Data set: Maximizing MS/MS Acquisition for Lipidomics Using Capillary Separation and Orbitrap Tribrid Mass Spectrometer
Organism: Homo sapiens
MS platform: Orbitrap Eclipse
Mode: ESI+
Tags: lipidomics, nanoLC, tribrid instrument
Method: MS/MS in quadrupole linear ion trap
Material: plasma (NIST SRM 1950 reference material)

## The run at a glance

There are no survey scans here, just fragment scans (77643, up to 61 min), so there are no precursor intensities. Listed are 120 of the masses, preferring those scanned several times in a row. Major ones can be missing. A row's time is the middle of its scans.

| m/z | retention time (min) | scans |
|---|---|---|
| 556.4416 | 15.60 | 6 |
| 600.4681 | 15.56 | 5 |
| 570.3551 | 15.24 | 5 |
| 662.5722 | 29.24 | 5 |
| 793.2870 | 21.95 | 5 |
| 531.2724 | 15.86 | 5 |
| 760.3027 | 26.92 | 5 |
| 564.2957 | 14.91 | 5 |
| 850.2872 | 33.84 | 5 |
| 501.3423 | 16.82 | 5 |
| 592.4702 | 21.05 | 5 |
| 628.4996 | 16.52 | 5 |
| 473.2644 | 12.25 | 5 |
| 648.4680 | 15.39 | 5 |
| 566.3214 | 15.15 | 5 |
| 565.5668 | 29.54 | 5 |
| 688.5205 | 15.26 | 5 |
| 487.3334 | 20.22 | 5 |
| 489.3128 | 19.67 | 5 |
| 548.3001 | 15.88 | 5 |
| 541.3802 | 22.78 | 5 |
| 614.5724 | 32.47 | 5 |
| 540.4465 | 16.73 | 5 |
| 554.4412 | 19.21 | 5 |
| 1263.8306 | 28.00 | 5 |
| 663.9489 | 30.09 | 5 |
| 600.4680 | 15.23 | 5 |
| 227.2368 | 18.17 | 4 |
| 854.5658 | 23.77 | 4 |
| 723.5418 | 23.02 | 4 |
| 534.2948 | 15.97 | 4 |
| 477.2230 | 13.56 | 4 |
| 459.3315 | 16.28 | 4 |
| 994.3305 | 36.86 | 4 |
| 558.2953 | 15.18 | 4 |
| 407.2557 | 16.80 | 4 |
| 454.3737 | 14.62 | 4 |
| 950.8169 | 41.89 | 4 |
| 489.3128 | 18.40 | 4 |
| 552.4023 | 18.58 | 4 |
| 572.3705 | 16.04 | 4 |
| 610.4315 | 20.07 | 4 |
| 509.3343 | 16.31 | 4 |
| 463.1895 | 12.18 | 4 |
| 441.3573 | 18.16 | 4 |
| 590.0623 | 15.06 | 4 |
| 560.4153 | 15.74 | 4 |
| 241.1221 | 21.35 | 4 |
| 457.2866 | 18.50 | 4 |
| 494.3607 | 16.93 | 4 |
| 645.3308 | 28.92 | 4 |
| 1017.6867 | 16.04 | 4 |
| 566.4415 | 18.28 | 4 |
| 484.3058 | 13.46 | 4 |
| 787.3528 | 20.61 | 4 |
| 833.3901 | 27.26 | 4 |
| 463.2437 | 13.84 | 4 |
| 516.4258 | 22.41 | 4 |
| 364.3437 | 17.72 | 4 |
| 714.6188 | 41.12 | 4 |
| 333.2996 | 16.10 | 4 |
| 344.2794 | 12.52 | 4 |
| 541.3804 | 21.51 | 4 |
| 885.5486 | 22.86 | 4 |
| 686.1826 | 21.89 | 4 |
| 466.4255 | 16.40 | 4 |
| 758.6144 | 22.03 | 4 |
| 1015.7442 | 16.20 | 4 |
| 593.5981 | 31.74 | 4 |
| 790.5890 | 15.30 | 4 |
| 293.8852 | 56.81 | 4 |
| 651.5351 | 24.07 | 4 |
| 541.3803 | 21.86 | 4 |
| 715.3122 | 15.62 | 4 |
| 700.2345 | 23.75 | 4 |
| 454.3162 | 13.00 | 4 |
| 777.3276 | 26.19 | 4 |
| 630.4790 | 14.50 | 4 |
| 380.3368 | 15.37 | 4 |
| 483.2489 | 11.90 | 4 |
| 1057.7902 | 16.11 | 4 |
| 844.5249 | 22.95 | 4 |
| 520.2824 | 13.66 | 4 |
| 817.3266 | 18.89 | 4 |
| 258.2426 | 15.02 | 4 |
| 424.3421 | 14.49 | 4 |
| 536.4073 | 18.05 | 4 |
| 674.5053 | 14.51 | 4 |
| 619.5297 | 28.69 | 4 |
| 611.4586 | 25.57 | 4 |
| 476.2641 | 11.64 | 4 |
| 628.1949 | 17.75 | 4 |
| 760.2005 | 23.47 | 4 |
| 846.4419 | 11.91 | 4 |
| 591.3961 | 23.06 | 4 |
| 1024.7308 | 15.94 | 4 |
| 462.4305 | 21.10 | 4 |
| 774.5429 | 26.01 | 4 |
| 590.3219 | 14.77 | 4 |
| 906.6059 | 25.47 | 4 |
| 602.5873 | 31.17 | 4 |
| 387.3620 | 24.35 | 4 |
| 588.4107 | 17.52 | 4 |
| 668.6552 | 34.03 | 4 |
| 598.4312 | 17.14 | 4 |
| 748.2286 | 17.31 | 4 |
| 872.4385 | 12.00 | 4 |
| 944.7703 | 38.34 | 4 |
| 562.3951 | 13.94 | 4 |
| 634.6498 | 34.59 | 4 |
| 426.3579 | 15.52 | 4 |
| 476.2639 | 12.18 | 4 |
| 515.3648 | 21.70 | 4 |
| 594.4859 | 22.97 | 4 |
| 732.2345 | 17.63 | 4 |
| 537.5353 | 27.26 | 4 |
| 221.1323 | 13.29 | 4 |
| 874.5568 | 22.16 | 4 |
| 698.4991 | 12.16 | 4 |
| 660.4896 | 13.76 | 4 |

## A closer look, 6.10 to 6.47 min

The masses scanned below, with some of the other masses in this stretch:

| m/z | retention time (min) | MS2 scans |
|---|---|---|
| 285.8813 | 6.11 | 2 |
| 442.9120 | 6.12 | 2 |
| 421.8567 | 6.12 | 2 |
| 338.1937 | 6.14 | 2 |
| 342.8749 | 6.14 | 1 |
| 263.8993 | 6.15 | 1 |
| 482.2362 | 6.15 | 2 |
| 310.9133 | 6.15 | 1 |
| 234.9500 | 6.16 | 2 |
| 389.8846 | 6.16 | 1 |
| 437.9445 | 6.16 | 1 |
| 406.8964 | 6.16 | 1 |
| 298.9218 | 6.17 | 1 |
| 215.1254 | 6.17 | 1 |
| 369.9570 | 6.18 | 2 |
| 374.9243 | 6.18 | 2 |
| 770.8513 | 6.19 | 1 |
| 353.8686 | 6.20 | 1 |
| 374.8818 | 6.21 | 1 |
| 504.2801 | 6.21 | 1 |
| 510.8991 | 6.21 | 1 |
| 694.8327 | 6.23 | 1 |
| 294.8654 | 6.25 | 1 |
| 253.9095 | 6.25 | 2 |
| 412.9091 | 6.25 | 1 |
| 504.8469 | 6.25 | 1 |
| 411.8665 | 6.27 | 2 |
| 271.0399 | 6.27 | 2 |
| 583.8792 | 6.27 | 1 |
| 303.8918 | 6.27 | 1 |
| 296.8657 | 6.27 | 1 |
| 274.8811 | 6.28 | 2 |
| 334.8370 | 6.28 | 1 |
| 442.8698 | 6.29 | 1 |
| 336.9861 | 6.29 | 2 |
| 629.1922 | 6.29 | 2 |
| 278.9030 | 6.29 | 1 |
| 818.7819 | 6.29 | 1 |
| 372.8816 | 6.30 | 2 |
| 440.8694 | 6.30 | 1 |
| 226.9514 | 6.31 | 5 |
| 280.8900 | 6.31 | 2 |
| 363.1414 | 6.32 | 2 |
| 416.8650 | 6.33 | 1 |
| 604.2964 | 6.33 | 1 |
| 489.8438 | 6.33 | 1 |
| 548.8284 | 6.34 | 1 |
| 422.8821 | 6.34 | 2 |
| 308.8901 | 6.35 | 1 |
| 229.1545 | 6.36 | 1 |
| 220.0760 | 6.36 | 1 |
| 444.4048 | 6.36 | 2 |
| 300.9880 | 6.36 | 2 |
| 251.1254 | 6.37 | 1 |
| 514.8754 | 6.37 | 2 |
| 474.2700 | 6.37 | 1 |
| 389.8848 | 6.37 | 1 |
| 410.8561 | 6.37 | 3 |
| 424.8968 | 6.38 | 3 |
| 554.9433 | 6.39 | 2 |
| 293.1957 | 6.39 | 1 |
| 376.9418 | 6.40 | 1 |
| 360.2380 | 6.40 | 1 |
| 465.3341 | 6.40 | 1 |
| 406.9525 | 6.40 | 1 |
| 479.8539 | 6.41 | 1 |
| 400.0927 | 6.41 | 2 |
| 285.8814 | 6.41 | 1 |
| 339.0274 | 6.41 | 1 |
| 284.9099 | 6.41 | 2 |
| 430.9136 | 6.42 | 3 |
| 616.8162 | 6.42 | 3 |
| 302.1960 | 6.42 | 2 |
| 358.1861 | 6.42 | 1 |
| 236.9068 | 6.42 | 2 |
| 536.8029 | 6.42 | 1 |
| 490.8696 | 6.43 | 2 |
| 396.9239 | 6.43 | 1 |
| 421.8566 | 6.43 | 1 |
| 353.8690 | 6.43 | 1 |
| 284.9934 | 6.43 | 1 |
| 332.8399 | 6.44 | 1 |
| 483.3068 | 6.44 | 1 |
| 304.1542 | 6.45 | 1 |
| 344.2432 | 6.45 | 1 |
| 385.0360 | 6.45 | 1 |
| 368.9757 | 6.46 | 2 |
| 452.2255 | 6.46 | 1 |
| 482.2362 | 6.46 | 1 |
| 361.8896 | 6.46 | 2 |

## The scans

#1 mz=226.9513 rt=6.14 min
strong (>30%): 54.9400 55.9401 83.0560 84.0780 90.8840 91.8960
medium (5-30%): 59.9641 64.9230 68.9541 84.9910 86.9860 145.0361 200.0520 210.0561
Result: Unknown.

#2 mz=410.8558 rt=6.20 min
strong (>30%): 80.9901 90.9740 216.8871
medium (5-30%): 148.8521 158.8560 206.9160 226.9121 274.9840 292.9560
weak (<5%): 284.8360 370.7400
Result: Reads as inorganic or metal-containing ion. (p = 0.65)

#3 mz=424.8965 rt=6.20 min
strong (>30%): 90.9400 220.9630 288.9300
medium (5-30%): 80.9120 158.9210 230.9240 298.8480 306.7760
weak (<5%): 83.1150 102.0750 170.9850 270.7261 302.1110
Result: Reads as inorganic or metal-containing ion. (p = 0.65)

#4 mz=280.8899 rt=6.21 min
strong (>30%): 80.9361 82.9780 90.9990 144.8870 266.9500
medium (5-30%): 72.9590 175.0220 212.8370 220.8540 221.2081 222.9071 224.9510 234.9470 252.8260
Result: Reads as inorganic or metal-containing ion. (p = 0.65)

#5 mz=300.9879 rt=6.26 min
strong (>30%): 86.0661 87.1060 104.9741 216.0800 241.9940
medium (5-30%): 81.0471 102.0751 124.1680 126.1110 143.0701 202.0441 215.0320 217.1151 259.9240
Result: Unassigned.

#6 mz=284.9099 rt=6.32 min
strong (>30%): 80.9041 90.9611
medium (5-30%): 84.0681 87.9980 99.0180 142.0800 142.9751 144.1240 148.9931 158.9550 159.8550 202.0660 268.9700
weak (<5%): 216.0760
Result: No confident match or formula.

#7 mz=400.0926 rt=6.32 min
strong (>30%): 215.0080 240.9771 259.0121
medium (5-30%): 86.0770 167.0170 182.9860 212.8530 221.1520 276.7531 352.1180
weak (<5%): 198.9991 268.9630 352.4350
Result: Unknown.

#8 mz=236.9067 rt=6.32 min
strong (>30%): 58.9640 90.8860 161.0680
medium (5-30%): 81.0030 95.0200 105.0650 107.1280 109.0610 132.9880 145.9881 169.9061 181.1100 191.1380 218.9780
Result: Not annotated.

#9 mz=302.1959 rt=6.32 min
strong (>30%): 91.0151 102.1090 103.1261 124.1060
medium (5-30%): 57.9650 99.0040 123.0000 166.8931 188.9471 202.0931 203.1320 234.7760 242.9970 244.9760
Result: Ion formula probably C15H28NO5+. A better scan would help confirm this. Some main peaks are unassigned, so the spectrum may be mixed.

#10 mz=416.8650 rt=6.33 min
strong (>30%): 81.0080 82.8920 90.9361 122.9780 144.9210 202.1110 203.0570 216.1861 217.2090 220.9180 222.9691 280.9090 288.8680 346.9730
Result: Reads as inorganic or metal-containing ion. (p = 0.65)

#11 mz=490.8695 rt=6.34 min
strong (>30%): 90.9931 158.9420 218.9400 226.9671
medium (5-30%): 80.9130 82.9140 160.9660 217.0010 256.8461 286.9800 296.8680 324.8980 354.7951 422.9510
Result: Reads as inorganic or metal-containing ion. (p = 0.65)

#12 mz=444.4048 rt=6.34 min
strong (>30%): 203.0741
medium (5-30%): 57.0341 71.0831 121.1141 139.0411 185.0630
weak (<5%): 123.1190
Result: Ion formula probably C26H54NO4+.

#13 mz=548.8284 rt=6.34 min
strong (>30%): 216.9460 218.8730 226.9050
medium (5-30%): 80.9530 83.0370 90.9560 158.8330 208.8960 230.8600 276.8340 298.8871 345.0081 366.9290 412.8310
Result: Reads as inorganic or metal-containing ion. (p = 0.65)

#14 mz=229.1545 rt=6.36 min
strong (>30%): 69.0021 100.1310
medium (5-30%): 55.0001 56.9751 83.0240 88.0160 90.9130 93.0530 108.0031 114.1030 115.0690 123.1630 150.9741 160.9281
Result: Ion formula probably C11H21N2O3+. A better scan would help confirm this. Some main peaks are unassigned, so the spectrum may be mixed.

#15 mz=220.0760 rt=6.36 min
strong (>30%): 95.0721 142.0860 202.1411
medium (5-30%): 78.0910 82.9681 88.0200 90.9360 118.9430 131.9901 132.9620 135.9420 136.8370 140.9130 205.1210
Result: No confident match or formula.

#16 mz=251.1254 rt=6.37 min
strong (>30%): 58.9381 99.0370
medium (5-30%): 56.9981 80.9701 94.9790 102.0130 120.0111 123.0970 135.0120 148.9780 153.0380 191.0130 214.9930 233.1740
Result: Ion formula probably C12H20NaO4+. Some main peaks are unassigned, so the spectrum may be mixed.

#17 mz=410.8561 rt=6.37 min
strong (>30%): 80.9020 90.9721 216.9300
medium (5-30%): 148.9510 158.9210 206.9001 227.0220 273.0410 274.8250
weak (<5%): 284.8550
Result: Reads as inorganic or metal-containing ion. (p = 0.65)

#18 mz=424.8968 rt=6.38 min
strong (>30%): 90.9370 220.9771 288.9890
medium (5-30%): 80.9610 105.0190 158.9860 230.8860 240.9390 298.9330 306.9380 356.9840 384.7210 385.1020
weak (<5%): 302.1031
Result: Reads as inorganic or metal-containing ion. (p = 0.65)

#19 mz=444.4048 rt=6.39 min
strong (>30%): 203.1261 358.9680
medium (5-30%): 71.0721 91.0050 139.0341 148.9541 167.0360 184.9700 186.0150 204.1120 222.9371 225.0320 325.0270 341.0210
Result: Ion formula probably C26H54NO4+. Some main peaks are unassigned, so the spectrum may be mixed.

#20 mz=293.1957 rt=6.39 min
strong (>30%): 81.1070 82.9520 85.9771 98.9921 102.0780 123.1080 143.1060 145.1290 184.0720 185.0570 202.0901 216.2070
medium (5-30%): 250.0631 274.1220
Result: No annotation.

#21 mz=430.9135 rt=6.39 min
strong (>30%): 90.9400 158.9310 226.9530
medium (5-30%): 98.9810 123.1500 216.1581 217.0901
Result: Reads as salt cluster ion. (p = 0.65)

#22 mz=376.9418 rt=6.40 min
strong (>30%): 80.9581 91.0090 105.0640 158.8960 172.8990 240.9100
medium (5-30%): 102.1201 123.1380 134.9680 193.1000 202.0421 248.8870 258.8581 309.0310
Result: Reads as inorganic or metal-containing ion. A better scan would help confirm this. (p = 0.78)

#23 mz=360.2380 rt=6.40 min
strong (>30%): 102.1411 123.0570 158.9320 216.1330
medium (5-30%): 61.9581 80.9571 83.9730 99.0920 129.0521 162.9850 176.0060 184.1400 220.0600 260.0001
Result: Ion formula probably C18H34NO6+. A better scan would help confirm this. Some main peaks are unassigned, so the spectrum may be mixed.

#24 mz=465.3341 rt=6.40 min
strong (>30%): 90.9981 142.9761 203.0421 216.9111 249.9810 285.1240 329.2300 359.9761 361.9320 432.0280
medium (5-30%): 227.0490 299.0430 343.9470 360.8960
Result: Ion formula probably C26H50KO4+. This ion alone may not settle the call. Some main peaks are unassigned, so the spectrum may be mixed.

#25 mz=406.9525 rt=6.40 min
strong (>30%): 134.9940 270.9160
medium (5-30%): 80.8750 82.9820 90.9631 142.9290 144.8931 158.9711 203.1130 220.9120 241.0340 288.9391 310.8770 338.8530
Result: Reads as inorganic or metal-containing ion. (p = 0.65)

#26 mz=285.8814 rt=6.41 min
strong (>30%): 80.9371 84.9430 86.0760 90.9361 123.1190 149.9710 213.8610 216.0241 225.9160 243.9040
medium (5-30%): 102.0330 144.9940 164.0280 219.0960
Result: No annotation.

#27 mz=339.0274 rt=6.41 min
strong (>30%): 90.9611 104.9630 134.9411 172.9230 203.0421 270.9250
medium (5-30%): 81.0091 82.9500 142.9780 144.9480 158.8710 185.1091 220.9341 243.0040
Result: Reads as inorganic or metal-containing ion. (p = 0.65)

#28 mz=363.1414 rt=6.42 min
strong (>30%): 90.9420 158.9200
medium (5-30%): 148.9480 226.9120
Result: Ion formula probably C17H24NaO7+. This ion alone may not settle the call. Some main peaks are unassigned, so the spectrum may be mixed.

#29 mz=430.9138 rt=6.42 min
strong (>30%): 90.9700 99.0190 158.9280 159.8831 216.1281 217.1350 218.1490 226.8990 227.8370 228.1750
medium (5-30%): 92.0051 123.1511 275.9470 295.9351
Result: Reads as salt cluster ion. A better scan would help confirm this. (p = 0.83)

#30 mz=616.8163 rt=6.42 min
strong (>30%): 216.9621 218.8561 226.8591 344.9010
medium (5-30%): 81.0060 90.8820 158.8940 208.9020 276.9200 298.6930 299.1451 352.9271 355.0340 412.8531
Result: Reads as inorganic or metal-containing ion. (p = 0.65)

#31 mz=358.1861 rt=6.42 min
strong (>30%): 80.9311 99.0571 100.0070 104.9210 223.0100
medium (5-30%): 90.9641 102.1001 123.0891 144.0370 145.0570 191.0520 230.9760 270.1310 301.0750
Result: Ion formula probably C17H28NO7+. A better scan would help confirm this. Some main peaks are unassigned, so the spectrum may be mixed.

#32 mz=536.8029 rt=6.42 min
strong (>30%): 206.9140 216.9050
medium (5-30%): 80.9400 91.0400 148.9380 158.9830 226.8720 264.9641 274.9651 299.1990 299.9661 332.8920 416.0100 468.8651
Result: Reads as inorganic or metal-containing ion. (p = 0.65)

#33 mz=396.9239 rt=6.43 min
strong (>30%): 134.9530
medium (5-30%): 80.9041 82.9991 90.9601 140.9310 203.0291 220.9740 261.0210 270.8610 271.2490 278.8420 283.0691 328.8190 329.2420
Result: Reads as inorganic or metal-containing ion. (p = 0.65)

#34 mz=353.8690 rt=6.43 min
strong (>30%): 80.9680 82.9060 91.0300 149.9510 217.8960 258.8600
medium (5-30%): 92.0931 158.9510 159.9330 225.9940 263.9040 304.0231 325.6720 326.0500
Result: Reads as inorganic or metal-containing ion. (p = 0.65)

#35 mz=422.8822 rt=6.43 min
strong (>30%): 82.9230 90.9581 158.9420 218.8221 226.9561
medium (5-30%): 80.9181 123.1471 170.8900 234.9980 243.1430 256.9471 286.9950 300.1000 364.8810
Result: Reads as inorganic or metal-containing ion. (p = 0.65)

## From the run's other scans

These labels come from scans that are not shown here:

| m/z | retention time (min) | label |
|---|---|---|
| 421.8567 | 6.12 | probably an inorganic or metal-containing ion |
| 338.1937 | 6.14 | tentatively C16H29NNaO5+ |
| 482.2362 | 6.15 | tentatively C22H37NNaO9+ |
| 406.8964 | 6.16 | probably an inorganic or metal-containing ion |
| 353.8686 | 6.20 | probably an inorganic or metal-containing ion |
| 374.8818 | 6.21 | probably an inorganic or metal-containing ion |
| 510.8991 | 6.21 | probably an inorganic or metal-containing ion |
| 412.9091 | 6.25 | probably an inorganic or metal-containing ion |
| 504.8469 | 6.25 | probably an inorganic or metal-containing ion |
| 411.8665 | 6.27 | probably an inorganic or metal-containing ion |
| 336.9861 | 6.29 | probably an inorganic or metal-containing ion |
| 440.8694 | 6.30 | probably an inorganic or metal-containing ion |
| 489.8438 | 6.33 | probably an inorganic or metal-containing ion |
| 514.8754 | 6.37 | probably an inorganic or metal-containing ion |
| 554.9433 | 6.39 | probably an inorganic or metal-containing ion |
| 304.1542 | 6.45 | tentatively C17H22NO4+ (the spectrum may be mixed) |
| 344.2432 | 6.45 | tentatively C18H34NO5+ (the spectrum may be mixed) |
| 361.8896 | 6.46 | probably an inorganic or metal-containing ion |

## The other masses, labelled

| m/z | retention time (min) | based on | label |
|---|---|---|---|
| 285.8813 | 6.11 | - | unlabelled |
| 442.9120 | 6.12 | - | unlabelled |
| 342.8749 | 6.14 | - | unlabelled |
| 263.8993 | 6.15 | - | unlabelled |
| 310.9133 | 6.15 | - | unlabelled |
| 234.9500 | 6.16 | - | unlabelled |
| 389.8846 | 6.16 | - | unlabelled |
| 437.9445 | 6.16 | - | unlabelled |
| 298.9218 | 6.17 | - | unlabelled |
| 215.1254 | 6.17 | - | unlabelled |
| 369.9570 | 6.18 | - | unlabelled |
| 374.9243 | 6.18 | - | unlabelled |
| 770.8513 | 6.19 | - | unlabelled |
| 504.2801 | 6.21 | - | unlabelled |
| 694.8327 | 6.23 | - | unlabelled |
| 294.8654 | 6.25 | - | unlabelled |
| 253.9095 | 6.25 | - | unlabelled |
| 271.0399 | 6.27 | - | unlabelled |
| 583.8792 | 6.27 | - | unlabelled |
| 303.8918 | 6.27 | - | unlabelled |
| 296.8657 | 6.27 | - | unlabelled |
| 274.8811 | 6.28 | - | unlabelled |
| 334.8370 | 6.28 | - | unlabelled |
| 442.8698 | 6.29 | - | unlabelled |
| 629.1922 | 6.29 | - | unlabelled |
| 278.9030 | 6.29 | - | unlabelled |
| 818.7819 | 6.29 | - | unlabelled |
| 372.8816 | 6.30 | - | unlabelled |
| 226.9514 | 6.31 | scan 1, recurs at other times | unlabelled (perhaps background, or a peak's tail) |
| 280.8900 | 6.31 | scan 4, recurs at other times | probably an inorganic or metal-containing ion (perhaps background, or a peak's tail) |
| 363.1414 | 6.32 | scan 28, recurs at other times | tentatively C17H24NaO7+ (the spectrum may be mixed) (perhaps background, or a peak's tail) |
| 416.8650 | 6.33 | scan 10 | probably an inorganic or metal-containing ion |
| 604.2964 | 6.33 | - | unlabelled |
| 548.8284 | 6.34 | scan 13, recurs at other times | probably an inorganic or metal-containing ion (perhaps background, or a peak's tail) |
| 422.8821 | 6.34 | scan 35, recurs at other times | probably an inorganic or metal-containing ion (perhaps background, or a peak's tail) |
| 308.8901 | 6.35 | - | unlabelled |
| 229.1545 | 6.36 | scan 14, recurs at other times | tentatively C11H21N2O3+ (the spectrum may be mixed) (perhaps background, or a peak's tail) |
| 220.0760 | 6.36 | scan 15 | unlabelled |
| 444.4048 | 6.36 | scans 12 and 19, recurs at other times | tentatively C26H54NO4+ (perhaps background, or a peak's tail) |
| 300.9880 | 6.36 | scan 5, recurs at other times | unlabelled (perhaps background, or a peak's tail) |
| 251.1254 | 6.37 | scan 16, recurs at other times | tentatively C12H20NaO4+ (the spectrum may be mixed) (perhaps background, or a peak's tail) |
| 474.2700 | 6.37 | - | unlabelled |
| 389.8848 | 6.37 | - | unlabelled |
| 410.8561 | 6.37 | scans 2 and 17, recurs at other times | probably an inorganic or metal-containing ion (perhaps background, or a peak's tail) |
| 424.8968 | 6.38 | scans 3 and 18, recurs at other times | probably an inorganic or metal-containing ion (perhaps background, or a peak's tail) |
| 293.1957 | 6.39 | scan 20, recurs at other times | unlabelled (perhaps background, or a peak's tail) |
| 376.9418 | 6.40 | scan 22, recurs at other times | probably an inorganic or metal-containing ion (perhaps background, or a peak's tail) |
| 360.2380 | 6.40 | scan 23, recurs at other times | tentatively C18H34NO6+ (the spectrum may be mixed) (perhaps background, or a peak's tail) |
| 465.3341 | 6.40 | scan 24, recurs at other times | tentatively C26H50KO4+ (the spectrum may be mixed) (perhaps background, or a peak's tail) |
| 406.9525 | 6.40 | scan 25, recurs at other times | probably an inorganic or metal-containing ion (perhaps background, or a peak's tail) |
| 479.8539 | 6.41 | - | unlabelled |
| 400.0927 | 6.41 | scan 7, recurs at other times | unlabelled (perhaps background, or a peak's tail) |
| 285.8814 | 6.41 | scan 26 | unlabelled |
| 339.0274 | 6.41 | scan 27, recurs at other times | probably an inorganic or metal-containing ion (perhaps background, or a peak's tail) |
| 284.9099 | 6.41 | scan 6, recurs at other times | unlabelled (perhaps background, or a peak's tail) |
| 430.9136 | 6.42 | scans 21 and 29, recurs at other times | probably a salt cluster ion (perhaps background, or a peak's tail) |
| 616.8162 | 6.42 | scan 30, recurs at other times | probably an inorganic or metal-containing ion (perhaps background, or a peak's tail) |
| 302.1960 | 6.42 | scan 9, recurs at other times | tentatively C15H28NO5+ (the spectrum may be mixed) (perhaps background, or a peak's tail) |
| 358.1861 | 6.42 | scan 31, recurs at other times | tentatively C17H28NO7+ (the spectrum may be mixed) (perhaps background, or a peak's tail) |
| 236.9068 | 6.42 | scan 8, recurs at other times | unlabelled (perhaps background, or a peak's tail) |
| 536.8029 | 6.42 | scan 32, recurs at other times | probably an inorganic or metal-containing ion (perhaps background, or a peak's tail) |
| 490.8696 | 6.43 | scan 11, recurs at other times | probably an inorganic or metal-containing ion (perhaps background, or a peak's tail) |
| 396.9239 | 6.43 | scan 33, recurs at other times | probably an inorganic or metal-containing ion (perhaps background, or a peak's tail) |
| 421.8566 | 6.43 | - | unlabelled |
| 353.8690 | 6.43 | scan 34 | probably an inorganic or metal-containing ion |
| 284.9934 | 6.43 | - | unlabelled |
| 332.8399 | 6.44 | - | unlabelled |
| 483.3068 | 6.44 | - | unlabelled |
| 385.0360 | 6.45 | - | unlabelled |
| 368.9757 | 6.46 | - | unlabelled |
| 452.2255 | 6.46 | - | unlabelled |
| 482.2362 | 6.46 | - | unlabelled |